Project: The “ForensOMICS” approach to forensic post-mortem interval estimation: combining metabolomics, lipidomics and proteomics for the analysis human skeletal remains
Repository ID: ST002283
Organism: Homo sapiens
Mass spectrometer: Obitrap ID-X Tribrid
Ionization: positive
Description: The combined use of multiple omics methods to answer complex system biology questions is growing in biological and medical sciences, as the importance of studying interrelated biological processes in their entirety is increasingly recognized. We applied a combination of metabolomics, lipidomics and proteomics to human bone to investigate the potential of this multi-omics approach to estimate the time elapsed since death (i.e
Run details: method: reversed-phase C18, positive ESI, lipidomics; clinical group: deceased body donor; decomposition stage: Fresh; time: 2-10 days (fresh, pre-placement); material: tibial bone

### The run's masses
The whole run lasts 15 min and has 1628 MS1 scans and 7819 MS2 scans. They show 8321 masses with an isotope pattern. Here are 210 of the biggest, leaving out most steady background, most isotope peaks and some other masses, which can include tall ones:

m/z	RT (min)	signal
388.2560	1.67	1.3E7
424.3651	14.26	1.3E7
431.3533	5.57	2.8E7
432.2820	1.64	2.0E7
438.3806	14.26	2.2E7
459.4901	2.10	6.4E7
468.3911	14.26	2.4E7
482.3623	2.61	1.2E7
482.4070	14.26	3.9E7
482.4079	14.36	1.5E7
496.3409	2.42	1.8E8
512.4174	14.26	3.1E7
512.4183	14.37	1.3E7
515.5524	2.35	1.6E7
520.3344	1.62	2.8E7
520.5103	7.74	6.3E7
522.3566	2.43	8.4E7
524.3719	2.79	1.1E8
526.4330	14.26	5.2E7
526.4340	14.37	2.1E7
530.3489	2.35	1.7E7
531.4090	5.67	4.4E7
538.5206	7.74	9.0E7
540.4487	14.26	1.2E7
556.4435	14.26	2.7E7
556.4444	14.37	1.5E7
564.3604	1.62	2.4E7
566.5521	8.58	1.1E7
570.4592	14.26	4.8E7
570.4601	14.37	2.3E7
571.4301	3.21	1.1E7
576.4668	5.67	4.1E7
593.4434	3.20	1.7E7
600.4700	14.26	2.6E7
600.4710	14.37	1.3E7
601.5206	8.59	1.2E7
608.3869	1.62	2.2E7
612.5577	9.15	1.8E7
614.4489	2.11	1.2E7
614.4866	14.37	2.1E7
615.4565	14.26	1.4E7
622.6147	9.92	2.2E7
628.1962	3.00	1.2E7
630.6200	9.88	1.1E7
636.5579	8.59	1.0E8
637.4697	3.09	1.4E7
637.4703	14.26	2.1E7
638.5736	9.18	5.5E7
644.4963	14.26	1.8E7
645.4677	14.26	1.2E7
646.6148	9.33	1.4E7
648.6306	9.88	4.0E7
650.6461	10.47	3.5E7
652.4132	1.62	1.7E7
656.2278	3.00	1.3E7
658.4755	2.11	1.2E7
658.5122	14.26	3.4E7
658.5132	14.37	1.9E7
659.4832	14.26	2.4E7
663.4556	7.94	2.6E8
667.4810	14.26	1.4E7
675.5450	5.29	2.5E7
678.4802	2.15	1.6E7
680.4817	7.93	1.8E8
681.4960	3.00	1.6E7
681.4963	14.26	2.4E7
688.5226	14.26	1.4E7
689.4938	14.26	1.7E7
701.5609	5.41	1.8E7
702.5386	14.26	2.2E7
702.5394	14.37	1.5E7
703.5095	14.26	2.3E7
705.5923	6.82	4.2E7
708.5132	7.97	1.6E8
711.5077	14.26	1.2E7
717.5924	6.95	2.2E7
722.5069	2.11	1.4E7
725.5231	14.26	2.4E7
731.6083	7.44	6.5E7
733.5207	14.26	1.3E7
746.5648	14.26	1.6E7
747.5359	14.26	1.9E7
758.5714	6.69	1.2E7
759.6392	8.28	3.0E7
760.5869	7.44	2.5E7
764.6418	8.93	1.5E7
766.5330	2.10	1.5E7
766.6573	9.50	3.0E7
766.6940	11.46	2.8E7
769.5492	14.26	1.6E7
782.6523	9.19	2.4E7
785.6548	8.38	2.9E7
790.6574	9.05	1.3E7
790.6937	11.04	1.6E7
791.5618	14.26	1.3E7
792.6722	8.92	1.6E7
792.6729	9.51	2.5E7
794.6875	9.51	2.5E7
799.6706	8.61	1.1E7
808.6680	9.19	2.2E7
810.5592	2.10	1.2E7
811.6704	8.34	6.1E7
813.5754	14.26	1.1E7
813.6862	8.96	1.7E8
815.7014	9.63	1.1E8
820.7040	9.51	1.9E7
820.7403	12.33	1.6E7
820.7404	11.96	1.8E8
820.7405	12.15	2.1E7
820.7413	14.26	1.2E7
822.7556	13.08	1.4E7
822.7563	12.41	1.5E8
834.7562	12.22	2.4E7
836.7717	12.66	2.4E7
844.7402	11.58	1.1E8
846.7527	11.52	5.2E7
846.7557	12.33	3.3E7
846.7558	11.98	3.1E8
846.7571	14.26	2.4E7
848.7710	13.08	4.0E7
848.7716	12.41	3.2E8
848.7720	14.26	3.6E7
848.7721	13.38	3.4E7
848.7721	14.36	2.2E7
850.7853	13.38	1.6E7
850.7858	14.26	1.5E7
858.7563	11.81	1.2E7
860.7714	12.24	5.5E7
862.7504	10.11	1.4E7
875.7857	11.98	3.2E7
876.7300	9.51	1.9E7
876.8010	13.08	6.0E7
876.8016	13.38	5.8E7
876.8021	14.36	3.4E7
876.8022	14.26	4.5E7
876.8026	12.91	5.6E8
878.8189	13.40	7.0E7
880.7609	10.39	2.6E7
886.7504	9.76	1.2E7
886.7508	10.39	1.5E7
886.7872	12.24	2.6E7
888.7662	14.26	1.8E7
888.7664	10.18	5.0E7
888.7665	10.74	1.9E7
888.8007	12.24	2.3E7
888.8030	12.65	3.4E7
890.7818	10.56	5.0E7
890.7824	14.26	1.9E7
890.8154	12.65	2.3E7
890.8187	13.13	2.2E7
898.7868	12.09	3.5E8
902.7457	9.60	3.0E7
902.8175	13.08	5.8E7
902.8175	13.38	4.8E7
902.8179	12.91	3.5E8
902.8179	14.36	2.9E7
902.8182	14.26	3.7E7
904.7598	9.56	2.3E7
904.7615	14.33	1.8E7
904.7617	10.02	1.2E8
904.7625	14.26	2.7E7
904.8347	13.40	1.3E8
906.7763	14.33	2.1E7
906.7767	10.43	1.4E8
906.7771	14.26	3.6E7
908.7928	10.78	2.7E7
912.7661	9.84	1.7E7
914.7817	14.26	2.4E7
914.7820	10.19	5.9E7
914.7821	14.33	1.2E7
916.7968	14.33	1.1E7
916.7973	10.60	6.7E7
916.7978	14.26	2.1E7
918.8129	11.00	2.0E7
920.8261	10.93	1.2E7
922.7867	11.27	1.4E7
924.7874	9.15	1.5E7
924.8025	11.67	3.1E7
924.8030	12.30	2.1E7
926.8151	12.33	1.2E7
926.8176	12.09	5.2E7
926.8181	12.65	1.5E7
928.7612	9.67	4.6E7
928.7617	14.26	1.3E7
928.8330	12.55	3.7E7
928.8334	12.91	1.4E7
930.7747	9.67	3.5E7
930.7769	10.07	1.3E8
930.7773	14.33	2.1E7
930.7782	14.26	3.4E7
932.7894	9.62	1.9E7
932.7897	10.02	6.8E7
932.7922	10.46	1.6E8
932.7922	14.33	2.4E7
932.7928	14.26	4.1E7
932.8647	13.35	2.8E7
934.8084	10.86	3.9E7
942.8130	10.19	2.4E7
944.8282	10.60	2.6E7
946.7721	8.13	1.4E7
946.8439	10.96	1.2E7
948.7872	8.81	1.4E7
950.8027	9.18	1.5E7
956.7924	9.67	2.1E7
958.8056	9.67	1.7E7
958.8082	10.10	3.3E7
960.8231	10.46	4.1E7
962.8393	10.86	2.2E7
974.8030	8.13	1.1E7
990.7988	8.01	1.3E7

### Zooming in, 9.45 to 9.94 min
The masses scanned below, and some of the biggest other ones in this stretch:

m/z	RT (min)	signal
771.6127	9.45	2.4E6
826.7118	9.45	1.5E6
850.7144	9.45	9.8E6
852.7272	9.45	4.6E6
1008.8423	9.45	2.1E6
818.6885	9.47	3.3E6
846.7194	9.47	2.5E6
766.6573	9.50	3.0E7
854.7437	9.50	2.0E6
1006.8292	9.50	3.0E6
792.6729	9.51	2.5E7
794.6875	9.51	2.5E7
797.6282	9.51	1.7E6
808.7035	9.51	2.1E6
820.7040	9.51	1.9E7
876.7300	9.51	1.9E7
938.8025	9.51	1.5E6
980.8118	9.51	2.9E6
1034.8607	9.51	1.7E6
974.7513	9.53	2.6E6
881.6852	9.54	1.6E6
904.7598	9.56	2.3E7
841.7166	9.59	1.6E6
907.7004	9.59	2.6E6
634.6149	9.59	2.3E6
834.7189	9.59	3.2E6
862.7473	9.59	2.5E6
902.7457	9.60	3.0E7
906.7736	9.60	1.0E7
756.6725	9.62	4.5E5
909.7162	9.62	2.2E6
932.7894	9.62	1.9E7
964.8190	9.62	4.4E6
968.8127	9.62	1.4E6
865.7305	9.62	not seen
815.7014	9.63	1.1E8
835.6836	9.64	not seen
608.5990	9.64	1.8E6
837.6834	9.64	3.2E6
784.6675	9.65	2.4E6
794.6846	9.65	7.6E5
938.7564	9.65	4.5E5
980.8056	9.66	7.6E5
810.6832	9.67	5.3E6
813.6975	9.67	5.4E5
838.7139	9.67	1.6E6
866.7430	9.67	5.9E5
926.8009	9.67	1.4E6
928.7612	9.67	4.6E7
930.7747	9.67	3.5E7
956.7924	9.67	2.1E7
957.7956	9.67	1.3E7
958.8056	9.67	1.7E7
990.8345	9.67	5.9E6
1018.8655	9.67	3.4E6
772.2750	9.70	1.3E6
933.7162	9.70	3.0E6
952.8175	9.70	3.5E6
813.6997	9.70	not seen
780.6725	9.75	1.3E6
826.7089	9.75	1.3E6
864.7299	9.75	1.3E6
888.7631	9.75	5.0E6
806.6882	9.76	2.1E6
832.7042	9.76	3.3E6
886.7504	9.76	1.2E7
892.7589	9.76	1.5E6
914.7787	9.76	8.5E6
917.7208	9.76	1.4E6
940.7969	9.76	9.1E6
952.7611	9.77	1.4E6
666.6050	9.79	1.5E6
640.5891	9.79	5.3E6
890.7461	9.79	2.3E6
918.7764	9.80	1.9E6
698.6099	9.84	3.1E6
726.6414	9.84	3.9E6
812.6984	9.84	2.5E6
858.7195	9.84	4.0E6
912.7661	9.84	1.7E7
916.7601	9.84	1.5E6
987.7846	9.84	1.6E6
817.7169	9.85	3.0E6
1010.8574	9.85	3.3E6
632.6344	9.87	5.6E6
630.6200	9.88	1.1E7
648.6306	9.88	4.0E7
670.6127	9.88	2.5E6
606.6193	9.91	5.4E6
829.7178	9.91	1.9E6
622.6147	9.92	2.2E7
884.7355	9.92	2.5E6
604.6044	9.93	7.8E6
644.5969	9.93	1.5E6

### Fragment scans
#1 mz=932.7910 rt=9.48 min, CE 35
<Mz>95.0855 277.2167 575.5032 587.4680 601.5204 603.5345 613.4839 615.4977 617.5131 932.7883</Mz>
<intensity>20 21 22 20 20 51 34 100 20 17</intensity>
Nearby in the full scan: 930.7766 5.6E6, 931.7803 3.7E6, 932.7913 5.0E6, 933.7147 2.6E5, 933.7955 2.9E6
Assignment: Best ion formula, uncertain: C57H106NO8+.
Assigned peaks:
- 95.0855 C7H11+
- 277.2167 C18H29O2+
- 575.5032 C37H67O4+
- 587.4680 C37H63O5+
- 601.5204 C39H69O4+
- 603.5345 C39H71O4+
- 615.4977 C39H67O5+
- 617.5131 C39H69O5+
- 932.7883 C57H106NO8+ (precursor)

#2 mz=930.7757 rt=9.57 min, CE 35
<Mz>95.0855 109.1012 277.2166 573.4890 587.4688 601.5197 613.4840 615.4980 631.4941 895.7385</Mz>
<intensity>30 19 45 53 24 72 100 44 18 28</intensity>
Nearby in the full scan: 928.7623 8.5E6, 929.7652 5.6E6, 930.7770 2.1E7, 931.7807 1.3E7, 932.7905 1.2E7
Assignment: Best ion formula, uncertain: C57H104NO8+.
Assigned peaks:
- 95.0855 C7H11+
- 109.1012 C8H13+
- 277.2166 C18H29O2+
- 573.4890 C37H65O4+
- 587.4688 C37H63O5+
- 601.5197 C39H69O4+
- 613.4840 C39H65O5+
- 615.4980 C39H67O5+
- 631.4941 C39H67O6+
- 895.7385 C57H99O7+ (H2O + NH3 lost)

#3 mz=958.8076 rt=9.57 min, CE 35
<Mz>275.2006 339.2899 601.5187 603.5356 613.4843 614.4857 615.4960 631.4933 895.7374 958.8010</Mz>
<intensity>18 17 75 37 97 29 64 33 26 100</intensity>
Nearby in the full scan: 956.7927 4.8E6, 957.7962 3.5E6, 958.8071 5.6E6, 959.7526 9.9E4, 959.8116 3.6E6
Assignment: Not annotated.

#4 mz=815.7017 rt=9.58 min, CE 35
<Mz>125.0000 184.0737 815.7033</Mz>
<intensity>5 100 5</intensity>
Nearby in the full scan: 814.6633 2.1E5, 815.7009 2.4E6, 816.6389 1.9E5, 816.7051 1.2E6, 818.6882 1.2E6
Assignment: C47H96N2O6P+; most likely C47H95N2O6P as [M+H]+. No structure assigned. Estimated probability 0.90.
Assigned peaks:
- 125.0000 C2H6O4P+
- 184.0737 C5H15NO4P+
- 815.7033 C47H96N2O6P+ (precursor)

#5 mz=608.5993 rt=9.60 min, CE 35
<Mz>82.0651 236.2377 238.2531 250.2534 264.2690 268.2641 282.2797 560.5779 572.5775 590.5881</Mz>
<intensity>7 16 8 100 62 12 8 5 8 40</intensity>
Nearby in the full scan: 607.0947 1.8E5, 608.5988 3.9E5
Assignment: [M+H]+ of Cer 39:1;O2, C39H77NO3 (rule-based lipid annotation).
Assigned peaks:
- 82.0651 C5H8N+
- 236.2377 C16H30N+
- 238.2531 C16H32N+
- 250.2534 C17H32N+
- 264.2690 C18H34N+
- 268.2641 C17H34NO+
- 282.2797 C18H36NO+
- 560.5779 C38H74NO+ (CH4O2 lost)
- 572.5775 C39H74NO+ (2 H2O lost)
- 590.5881 C39H76NO2+ (H2O lost)

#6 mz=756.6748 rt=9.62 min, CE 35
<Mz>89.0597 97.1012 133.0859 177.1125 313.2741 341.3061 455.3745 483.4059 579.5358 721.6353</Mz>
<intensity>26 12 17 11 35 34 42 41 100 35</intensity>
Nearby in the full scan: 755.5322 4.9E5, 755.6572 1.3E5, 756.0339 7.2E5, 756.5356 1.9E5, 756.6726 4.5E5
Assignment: Best ion formula, uncertain: C45H90NO7+. The spectrum may be mixed.
Assigned peaks:
- 97.1012 C7H13+
- 313.2741 C19H37O3+
- 341.3061 C21H41O3+
- 455.3745 C27H51O5+
- 483.4059 C29H55O5+
- 579.5358 C37H71O4+
- 721.6353 C45H85O6+ (H2O + NH3 lost)

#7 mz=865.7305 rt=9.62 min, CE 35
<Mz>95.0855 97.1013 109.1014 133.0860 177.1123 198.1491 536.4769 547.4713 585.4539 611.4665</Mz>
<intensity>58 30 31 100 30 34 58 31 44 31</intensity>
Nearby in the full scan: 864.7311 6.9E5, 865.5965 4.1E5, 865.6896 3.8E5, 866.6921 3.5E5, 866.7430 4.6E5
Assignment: Ion formula C56H97O6+; adduct and structure open. Estimated probability 0.93.
Assigned peaks:
- 95.0855 C7H11+
- 97.1013 C7H13+
- 109.1014 C8H13+
- 547.4713 C35H63O4+
- 585.4539 C37H61O5+
- 611.4665 C39H63O5+

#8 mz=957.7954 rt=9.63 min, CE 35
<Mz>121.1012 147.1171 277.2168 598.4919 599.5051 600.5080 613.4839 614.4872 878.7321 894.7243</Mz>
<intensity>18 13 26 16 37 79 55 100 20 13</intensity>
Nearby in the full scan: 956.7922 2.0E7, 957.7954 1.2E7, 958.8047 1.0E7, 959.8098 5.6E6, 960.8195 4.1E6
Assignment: Best ion formula, uncertain: C59H106NO8+. The selected precursor is its M+1 isotope peak.

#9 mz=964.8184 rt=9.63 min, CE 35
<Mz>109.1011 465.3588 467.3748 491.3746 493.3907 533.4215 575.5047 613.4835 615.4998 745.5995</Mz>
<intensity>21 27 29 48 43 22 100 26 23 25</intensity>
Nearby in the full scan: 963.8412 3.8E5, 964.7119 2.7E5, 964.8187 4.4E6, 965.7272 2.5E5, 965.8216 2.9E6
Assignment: By mass alone: 109.1011 C8H13+.

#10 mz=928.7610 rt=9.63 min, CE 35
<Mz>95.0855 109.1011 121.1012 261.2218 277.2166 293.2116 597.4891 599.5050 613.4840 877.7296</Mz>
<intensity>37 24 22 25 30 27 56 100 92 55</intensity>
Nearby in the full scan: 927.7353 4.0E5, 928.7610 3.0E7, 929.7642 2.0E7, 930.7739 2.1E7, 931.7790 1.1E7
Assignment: C57H102NO8+; most likely C57H98O8 as [M+NH4]+. No structure assigned. Estimated probability 0.86. Likely class: Glycerolipids.
Assigned peaks:
- 95.0855 C7H11+
- 109.1011 C8H13+
- 121.1012 C9H13+
- 261.2218 C18H29O+
- 277.2166 C18H29O2+
- 293.2116 C18H29O3+
- 597.4891 C39H65O4+
- 599.5050 C39H67O4+
- 613.4840 C39H65O5+

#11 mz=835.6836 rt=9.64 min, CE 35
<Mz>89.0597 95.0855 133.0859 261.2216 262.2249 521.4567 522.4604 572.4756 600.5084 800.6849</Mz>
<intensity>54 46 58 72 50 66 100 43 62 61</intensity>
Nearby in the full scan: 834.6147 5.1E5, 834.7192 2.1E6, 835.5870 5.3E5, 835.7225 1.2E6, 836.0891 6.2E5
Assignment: By mass alone: 95.0855 C7H11+, 89.0597 C4H9O2+. Often a marker: 89.0597 (polyethylene glycol unit); isomers are possible.

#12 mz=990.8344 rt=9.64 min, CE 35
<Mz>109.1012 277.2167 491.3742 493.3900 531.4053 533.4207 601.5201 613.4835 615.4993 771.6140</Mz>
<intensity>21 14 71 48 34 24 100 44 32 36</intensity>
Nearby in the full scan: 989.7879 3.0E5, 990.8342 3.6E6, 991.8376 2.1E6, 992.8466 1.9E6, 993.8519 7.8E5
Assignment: Best ion formula, uncertain: C60H112NO9+. A better scan would help confirm this. Estimated probability 0.75.
Assigned peaks:
- 109.1012 C8H13+
- 277.2167 C18H29O2+
- 491.3742 C30H51O5+
- 493.3900 C30H53O5+
- 601.5201 C39H69O4+
- 615.4993 C39H67O5+

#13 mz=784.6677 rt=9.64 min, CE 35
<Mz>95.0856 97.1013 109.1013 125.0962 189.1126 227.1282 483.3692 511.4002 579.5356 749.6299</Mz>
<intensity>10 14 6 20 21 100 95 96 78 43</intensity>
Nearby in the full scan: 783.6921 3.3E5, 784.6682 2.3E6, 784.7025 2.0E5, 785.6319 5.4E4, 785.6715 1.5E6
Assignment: Best ion formula, uncertain: C46H90NO8+.
Assigned peaks:
- 95.0856 C7H11+
- 97.1013 C7H13+
- 109.1013 C8H13+
- 125.0962 C8H13O+
- 189.1126 C9H17O4+
- 227.1282 C12H19O4+
- 483.3692 C28H51O6+
- 511.4002 C30H55O6+
- 579.5356 C37H71O4+
- 749.6299 C46H85O7+ (H2O + NH3 lost)

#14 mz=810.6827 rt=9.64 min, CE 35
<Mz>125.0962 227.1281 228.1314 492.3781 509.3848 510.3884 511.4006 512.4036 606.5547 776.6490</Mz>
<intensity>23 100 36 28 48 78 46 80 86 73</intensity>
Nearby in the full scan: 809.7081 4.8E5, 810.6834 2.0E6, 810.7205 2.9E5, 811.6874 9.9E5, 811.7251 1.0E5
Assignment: C48H92NO8+; most likely C48H88O8 as [M+NH4]+. No structure assigned.

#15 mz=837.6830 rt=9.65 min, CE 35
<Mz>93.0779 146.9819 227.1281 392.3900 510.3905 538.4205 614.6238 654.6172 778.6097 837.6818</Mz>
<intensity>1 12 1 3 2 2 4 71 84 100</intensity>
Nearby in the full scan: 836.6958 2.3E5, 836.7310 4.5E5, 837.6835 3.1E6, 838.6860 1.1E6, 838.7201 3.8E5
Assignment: Elutes with scan 4, and together they fit one molecule, C47H95N2O6P, as [M+H]+ there and [M+Na]+ here. Probably SM 42:1;O2, C47H95N2O6P, as [M+Na]+. Estimated probability 0.82.
Assigned peaks:
- 146.9819 C2H5NaO4P+
- 778.6097 C44H86NNaO6P+ (C3H9N lost)
- 837.6818 C47H95N2NaO6P+ (precursor)

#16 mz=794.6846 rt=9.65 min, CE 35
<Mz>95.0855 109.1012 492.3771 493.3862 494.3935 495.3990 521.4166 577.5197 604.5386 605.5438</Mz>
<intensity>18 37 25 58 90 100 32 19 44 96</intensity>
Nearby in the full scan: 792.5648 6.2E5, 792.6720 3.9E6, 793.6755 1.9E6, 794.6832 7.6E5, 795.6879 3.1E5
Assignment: Best ion formula, uncertain: C48H92NO7+.

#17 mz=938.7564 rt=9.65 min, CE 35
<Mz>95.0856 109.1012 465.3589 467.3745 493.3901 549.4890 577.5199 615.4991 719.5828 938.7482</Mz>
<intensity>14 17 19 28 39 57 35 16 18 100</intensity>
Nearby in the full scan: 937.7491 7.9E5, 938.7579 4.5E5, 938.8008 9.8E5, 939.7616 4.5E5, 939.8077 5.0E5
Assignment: By mass alone: 109.1012 C8H13+, 95.0856 C7H11+. The spectrum may be mixed.

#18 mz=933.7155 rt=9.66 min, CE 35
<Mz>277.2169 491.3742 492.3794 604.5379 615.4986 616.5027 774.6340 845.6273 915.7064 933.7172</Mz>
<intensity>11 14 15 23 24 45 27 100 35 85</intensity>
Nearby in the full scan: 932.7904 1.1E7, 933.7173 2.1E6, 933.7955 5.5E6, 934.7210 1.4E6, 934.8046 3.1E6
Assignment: Elutes with scan 10, and the two masses fit one molecule, C57H98O8, as [M+NH4]+ there and [M+Na]+ here. The ion is then C57H98NaO8+.
Assigned peaks:
- 277.2169 C18H29O2+
- 491.3742 C30H51O5+
- 845.6273 C52H86NaO7+ (C5H12O lost)
- 915.7064 C57H96NaO7+ (H2O lost)
- 933.7172 C57H98NaO8+ (precursor)

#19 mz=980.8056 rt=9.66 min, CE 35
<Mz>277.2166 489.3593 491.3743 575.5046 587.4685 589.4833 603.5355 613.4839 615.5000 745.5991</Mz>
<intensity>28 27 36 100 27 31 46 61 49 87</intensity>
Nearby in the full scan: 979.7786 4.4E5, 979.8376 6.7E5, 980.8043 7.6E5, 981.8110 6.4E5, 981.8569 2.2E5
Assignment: Unknown.

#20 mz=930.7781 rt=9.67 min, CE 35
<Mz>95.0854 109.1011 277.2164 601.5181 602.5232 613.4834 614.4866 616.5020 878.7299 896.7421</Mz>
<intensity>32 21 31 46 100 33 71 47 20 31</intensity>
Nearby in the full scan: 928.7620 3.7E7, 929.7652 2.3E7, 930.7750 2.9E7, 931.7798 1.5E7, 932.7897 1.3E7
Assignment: Best ion formula, uncertain: C57H104NO8+.

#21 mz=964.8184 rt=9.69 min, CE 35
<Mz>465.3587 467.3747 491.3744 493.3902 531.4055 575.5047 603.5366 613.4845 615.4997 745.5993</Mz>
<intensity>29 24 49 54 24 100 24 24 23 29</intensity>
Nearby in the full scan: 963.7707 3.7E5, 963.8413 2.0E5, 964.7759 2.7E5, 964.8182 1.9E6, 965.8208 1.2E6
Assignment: No annotation.

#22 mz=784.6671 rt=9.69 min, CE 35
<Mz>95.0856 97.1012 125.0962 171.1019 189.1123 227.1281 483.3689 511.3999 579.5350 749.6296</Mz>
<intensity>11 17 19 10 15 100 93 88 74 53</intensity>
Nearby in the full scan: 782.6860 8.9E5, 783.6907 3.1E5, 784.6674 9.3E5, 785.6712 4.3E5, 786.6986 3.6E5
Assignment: Best ion formula, uncertain: C46H90NO8+.
Assigned peaks:
- 95.0856 C7H11+
- 97.1012 C7H13+
- 125.0962 C8H13O+
- 171.1019 C9H15O3+
- 189.1123 C9H17O4+
- 227.1281 C12H19O4+
- 483.3689 C28H51O6+
- 511.3999 C30H55O6+
- 579.5350 C37H71O4+
- 749.6296 C46H85O7+ (H2O + NH3 lost)

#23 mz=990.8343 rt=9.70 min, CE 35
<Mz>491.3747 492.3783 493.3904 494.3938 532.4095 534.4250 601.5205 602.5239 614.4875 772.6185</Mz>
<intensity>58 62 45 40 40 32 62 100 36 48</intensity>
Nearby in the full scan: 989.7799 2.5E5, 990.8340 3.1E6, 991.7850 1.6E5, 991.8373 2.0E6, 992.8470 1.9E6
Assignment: Best ion formula, uncertain: C60H112NO9+.

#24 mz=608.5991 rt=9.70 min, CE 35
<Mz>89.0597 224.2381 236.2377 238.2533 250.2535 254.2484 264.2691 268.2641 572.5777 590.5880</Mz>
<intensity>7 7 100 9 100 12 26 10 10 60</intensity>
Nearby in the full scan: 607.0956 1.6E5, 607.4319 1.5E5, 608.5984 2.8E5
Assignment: C39H78NO3+; most likely C39H77NO3 as [M+H]+. No structure assigned. Estimated probability 0.91.
Assigned peaks:
- 224.2381 C15H30N+
- 236.2377 C16H30N+
- 238.2533 C16H32N+
- 250.2535 C17H32N+
- 254.2484 C16H32NO+
- 264.2691 C18H34N+
- 268.2641 C17H34NO+
- 572.5777 C39H74NO+ (2 H2O lost)
- 590.5880 C39H76NO2+ (H2O lost)

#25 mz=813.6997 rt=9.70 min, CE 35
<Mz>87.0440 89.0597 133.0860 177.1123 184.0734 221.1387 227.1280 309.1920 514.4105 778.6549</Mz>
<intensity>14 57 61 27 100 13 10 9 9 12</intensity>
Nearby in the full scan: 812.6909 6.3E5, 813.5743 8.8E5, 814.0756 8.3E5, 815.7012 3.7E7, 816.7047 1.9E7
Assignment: By mass alone: 89.0597 C4H9O2+, 87.0440 C4H7O2+. Often a marker: 89.0597 (polyethylene glycol unit); isomers are possible.

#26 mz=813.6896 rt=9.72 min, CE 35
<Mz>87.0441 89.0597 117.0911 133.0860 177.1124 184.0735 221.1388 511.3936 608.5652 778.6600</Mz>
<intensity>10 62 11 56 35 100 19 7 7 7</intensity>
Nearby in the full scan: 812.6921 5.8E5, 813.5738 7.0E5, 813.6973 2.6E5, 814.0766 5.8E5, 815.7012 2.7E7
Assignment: [M+H]+ of SM 42:2;O2, C47H93N2O6P. Estimated probability 0.94.
Assigned peaks:
- 87.0441 C4H7O2+
- 117.0911 C6H13O2+
- 184.0735 C5H15NO4P+

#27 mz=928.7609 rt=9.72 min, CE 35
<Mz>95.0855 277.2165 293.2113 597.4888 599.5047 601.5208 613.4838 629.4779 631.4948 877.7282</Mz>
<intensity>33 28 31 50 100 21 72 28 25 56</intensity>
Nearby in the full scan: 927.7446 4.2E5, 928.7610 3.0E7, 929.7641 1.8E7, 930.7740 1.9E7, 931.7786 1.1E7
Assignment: C57H102NO8+; most likely C57H98O8 as [M+NH4]+. No structure assigned. Estimated probability 0.86.
Assigned peaks:
- 95.0855 C7H11+
- 277.2165 C18H29O2+
- 293.2113 C18H29O3+
- 597.4888 C39H65O4+
- 599.5047 C39H67O4+
- 601.5208 C39H69O4+
- 613.4838 C39H65O5+
- 629.4779 C39H65O6+
- 631.4948 C39H67O6+

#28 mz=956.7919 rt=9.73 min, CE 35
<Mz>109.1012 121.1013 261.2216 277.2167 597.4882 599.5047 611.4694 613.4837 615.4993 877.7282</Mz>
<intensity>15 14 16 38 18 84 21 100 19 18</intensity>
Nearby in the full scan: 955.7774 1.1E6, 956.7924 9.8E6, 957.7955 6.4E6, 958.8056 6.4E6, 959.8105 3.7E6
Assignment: C59H106NO8+; most likely C59H102O8 as [M+NH4]+. No structure assigned. Estimated probability 0.88.
Assigned peaks:
- 109.1012 C8H13+
- 121.1013 C9H13+
- 261.2216 C18H29O+
- 277.2167 C18H29O2+
- 597.4882 C39H65O4+
- 599.5047 C39H67O4+
- 611.4694 C39H63O5+
- 613.4837 C39H65O5+
- 615.4993 C39H67O5+
- 877.7282 C57H97O6+

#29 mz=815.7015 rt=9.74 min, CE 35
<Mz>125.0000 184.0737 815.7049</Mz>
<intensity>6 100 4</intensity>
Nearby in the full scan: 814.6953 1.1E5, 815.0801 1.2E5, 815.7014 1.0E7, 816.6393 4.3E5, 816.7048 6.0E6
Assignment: Elutes with scan 15, and together they fit one molecule, C47H95N2O6P, as [M+Na]+ there and [M+H]+ here. That would make the ion C47H96N2O6P+.
Assigned peaks:
- 125.0000 C2H6O4P+
- 184.0737 C5H15NO4P+
- 815.7049 C47H96N2O6P+ (precursor)

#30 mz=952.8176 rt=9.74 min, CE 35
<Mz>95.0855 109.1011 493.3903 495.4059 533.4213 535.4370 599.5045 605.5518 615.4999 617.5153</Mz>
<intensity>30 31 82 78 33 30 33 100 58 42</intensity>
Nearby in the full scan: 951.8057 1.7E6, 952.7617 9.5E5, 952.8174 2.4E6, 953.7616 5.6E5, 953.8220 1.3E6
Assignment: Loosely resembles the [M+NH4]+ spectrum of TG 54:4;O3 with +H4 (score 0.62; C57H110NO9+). By mass alone: 109.1011 C8H13+, 95.0855 C7H11+.

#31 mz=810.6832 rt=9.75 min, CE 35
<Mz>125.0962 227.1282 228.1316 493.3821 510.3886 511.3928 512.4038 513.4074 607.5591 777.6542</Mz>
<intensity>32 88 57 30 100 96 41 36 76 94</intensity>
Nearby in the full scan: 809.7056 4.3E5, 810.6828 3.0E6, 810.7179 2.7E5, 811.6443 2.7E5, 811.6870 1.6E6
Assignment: Best ion formula, uncertain: C48H92NO8+.

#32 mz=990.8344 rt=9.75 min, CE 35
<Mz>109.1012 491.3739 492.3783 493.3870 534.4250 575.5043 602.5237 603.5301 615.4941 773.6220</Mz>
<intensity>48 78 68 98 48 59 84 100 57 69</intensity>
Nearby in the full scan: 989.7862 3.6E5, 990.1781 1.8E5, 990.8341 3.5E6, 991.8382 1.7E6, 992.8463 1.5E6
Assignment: Best ion formula, uncertain: C60H112NO9+. A better scan would help confirm this.

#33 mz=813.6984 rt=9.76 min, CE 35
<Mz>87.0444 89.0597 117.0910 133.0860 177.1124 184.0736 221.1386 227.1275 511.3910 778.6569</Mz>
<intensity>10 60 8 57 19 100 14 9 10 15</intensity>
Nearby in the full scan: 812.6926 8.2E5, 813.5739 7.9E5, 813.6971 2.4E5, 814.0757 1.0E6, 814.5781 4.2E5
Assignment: By mass alone: 117.0910 C6H13O2+, 89.0597 C4H9O2+, 87.0444 C4H7O2+. Often a marker: 89.0597 (polyethylene glycol unit); isomers are possible. The spectrum may be mixed.

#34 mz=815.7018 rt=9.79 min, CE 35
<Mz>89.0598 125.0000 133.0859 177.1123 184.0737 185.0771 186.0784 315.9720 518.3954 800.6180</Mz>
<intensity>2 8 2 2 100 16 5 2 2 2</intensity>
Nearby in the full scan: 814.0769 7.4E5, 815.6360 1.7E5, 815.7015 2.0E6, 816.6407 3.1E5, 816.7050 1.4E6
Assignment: Elutes with scan 15, and together they fit one molecule, C47H95N2O6P, as [M+Na]+ there and [M+H]+ here. Level 3: SM 42:1;O2 | C47H95N2O6P | [M+H]+.
Assigned peaks:
- 125.0000 C2H6O4P+
- 184.0737 C5H15NO4P+

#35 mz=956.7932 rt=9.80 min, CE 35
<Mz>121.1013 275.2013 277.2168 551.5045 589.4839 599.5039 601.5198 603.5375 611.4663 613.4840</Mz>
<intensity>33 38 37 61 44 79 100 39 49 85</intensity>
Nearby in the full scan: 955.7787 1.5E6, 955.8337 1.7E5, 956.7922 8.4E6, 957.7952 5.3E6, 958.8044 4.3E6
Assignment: Ion formula C59H106NO8+; adduct and structure open. Estimated probability 0.95.
Assigned peaks:
- 121.1013 C9H13+
- 275.2013 C18H27O2+
- 277.2168 C18H29O2+
- 551.5045 C35H67O4+
- 589.4839 C37H65O5+
- 599.5039 C39H67O4+
- 601.5198 C39H69O4+
- 611.4663 C39H63O5+
- 613.4840 C39H65O5+

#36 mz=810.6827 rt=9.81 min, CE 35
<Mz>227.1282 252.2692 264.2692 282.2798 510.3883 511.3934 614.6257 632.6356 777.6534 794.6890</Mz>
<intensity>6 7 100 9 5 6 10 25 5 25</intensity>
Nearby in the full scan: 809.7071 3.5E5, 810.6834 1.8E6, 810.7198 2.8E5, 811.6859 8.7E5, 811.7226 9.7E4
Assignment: Level 3: HexCer 18:1;O2/24:1 | C48H91NO8 | [M+H]+. Double-bond positions are not determined.
Assigned peaks:
- 227.1282 C12H19O4+
- 252.2692 C17H34N+
- 264.2692 C18H34N+
- 282.2798 C18H36NO+
- 614.6257 C42H80NO+
- 632.6356 C42H82NO2+

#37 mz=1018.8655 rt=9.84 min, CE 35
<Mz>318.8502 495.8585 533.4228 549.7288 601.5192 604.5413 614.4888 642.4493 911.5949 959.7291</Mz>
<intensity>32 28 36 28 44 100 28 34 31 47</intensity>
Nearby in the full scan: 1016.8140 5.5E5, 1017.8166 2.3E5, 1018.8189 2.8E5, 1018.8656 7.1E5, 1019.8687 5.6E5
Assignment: No confident match or formula.

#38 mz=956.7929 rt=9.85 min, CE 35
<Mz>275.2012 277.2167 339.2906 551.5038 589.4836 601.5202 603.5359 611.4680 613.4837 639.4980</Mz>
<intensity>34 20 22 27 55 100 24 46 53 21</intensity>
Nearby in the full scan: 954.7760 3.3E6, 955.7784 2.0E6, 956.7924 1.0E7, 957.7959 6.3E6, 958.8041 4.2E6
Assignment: C59H106NO8+; most likely C59H102O8 as [M+NH4]+. No structure assigned. Estimated probability 0.94.
Assigned peaks:
- 275.2012 C18H27O2+
- 277.2167 C18H29O2+
- 339.2906 C21H39O3+
- 551.5038 C35H67O4+
- 589.4836 C37H65O5+
- 601.5202 C39H69O4+
- 603.5359 C39H71O4+
- 611.4680 C39H63O5+
- 613.4837 C39H65O5+
- 639.4980 C41H67O5+

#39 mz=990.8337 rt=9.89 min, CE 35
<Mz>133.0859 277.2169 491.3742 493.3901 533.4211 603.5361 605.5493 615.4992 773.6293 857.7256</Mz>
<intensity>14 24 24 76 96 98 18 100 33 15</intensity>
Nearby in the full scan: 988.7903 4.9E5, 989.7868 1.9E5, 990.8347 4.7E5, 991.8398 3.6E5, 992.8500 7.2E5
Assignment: Best ion formula, uncertain: C60H112NO9+. A better scan would help confirm this. Estimated probability 0.75.
Assigned peaks:
- 277.2169 C18H29O2+
- 491.3742 C30H51O5+
- 493.3901 C30H53O5+
- 603.5361 C39H71O4+
- 605.5493 C39H73O4+
- 615.4992 C39H67O5+
- 773.6293 C48H85O7+
- 857.7256 C54H97O7+

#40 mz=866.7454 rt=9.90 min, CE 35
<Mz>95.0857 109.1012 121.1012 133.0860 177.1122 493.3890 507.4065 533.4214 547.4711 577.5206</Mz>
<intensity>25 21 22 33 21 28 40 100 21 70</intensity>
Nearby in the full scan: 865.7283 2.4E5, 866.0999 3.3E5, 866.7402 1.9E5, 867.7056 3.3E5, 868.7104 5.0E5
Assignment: Best ion formula, uncertain: C52H100NO8+. A better scan would help confirm this. Estimated probability 0.69. The spectrum may be mixed.
Assigned peaks:
- 95.0857 C7H11+
- 109.1012 C8H13+
- 121.1012 C9H13+
- 493.3890 C30H53O5+
- 507.4065 C31H55O5+
- 547.4711 C35H63O4+
- 577.5206 C37H69O4+

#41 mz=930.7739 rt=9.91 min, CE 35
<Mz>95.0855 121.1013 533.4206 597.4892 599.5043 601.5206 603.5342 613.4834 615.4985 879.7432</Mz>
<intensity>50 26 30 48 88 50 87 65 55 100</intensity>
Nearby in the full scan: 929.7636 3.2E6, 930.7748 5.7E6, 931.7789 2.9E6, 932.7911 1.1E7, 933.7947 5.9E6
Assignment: Ion formula C57H104NO8+; adduct and structure open. Estimated probability 0.92.
Assigned peaks:
- 95.0855 C7H11+
- 121.1013 C9H13+
- 533.4206 C33H57O5+
- 597.4892 C39H65O4+
- 599.5043 C39H67O4+
- 601.5206 C39H69O4+
- 603.5342 C39H71O4+
- 613.4834 C39H65O5+
- 615.4985 C39H67O5+

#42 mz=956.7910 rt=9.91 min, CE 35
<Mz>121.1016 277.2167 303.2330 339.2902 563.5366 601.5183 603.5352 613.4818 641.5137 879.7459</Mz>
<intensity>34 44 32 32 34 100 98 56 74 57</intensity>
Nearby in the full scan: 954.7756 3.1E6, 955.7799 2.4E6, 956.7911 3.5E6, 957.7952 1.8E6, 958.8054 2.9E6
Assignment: Best ion formula, uncertain: C57H107NNaO8+. Another ion of the same compound would help confirm this. Estimated probability 0.85.
Assigned peaks:
- 121.1016 C9H13+
- 277.2167 C18H29O2+
- 303.2330 C20H31O2+
- 339.2902 C21H39O3+
- 563.5366 C35H72NaO3+
- 603.5352 C39H71O4+
- 613.4818 C37H66NaO5+
- 641.5137 C39H70NaO5+
- 879.7459 C57H99O6+

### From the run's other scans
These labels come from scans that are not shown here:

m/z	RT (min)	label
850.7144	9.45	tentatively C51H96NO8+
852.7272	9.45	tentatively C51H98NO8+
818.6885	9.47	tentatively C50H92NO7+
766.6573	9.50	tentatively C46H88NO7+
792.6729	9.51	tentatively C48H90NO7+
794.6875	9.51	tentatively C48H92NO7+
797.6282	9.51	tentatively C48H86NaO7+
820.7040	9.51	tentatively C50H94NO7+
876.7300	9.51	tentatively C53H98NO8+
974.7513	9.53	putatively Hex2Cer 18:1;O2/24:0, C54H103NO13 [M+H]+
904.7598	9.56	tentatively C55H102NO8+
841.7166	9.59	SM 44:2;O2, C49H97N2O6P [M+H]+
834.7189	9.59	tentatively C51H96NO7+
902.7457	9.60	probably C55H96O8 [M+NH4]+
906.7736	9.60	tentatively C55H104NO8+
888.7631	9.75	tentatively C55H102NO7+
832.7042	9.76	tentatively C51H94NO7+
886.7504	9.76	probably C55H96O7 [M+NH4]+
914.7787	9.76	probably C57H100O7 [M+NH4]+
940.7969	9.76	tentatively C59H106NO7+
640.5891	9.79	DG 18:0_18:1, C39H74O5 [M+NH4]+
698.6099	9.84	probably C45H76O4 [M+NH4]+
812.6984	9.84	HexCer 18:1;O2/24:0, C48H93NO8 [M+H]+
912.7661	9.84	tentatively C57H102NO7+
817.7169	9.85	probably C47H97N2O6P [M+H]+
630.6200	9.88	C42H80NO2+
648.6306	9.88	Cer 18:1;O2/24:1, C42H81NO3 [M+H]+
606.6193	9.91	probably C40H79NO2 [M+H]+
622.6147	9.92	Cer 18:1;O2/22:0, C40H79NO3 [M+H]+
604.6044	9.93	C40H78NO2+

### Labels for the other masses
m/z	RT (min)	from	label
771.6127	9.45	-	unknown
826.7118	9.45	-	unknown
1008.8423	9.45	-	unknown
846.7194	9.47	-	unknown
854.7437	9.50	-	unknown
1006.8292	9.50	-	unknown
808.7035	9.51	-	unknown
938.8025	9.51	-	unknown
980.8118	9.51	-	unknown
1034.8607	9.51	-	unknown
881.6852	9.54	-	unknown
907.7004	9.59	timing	probably [M+Na]+ of the molecule that gives 902.7457 (C55H96O8)
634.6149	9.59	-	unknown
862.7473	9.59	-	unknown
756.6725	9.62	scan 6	tentatively C45H90NO7+ (the spectrum may be mixed)
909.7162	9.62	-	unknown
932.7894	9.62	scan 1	tentatively C57H106NO8+
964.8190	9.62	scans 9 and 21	unknown
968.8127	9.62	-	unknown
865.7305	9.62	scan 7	C56H97O6+ (not in the survey scan, so doubtful)
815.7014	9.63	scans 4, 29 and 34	SM 42:1;O2, C47H95N2O6P [M+H]+
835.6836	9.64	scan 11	unknown
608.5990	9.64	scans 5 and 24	Cer 39:1;O2, C39H77NO3 [M+H]+
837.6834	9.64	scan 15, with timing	probably [M+Na]+ of the molecule that gives 815.7014 (SM 42:1;O2)
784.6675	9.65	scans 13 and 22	tentatively C46H90NO8+
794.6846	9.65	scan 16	tentatively C48H92NO7+
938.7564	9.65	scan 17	unknown
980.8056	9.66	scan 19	unknown
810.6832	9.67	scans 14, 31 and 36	HexCer 18:1;O2/24:1, C48H91NO8 [M+H]+
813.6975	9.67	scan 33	unknown
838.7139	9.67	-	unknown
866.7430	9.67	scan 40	tentatively C52H100NO8+ (the spectrum may be mixed)
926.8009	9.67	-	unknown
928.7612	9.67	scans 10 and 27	probably C57H98O8 [M+NH4]+
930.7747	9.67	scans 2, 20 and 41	tentatively C57H104NO8+
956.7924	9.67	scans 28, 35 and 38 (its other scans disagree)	probably C59H102O8 [M+NH4]+
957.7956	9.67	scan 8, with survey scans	probably an isotope peak of 956.7924
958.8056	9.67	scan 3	unknown
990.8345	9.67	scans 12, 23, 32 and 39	tentatively C60H112NO9+
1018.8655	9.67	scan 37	unknown
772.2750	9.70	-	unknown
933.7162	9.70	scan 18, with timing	probably [M+Na]+ of the molecule that gives 928.7612 (C57H98O8)
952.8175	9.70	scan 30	unknown
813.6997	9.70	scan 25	unknown
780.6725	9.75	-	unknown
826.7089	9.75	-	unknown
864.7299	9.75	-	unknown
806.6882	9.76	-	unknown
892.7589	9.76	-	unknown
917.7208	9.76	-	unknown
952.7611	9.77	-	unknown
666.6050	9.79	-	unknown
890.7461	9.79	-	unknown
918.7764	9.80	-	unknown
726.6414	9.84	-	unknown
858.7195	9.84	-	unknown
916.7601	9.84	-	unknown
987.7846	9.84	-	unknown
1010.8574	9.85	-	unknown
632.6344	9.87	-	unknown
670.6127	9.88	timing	probably [M+Na]+ of the molecule that gives 648.6306 (Cer 18:1;O2/24:1)
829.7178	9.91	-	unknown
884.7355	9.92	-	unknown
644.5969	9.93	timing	probably [M+Na]+ of the molecule that gives 622.6147 (Cer 18:1;O2/22:0)

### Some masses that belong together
- At 9.60 min, 2 masses probably come from one molecule, C55H96O8: 902.7457 [M+NH4]+ and 907.7004 [M+Na]+.
- At 9.63 min, 2 masses probably come from one molecule, SM 42:1;O2 (C47H95N2O6P): 815.7014 [M+H]+ and 837.6834 [M+Na]+.
- At 9.67 min, 2 masses probably come from one molecule, C57H98O8: 928.7612 [M+NH4]+ and 933.7162 [M+Na]+.
- At 9.88 min, 2 masses probably come from one molecule, Cer 18:1;O2/24:1 (C42H81NO3): 648.6306 [M+H]+ and 670.6127 [M+Na]+.
- At 9.92 min, 2 masses probably come from one molecule, Cer 18:1;O2/22:0 (C40H79NO3): 622.6147 [M+H]+ and 644.5969 [M+Na]+.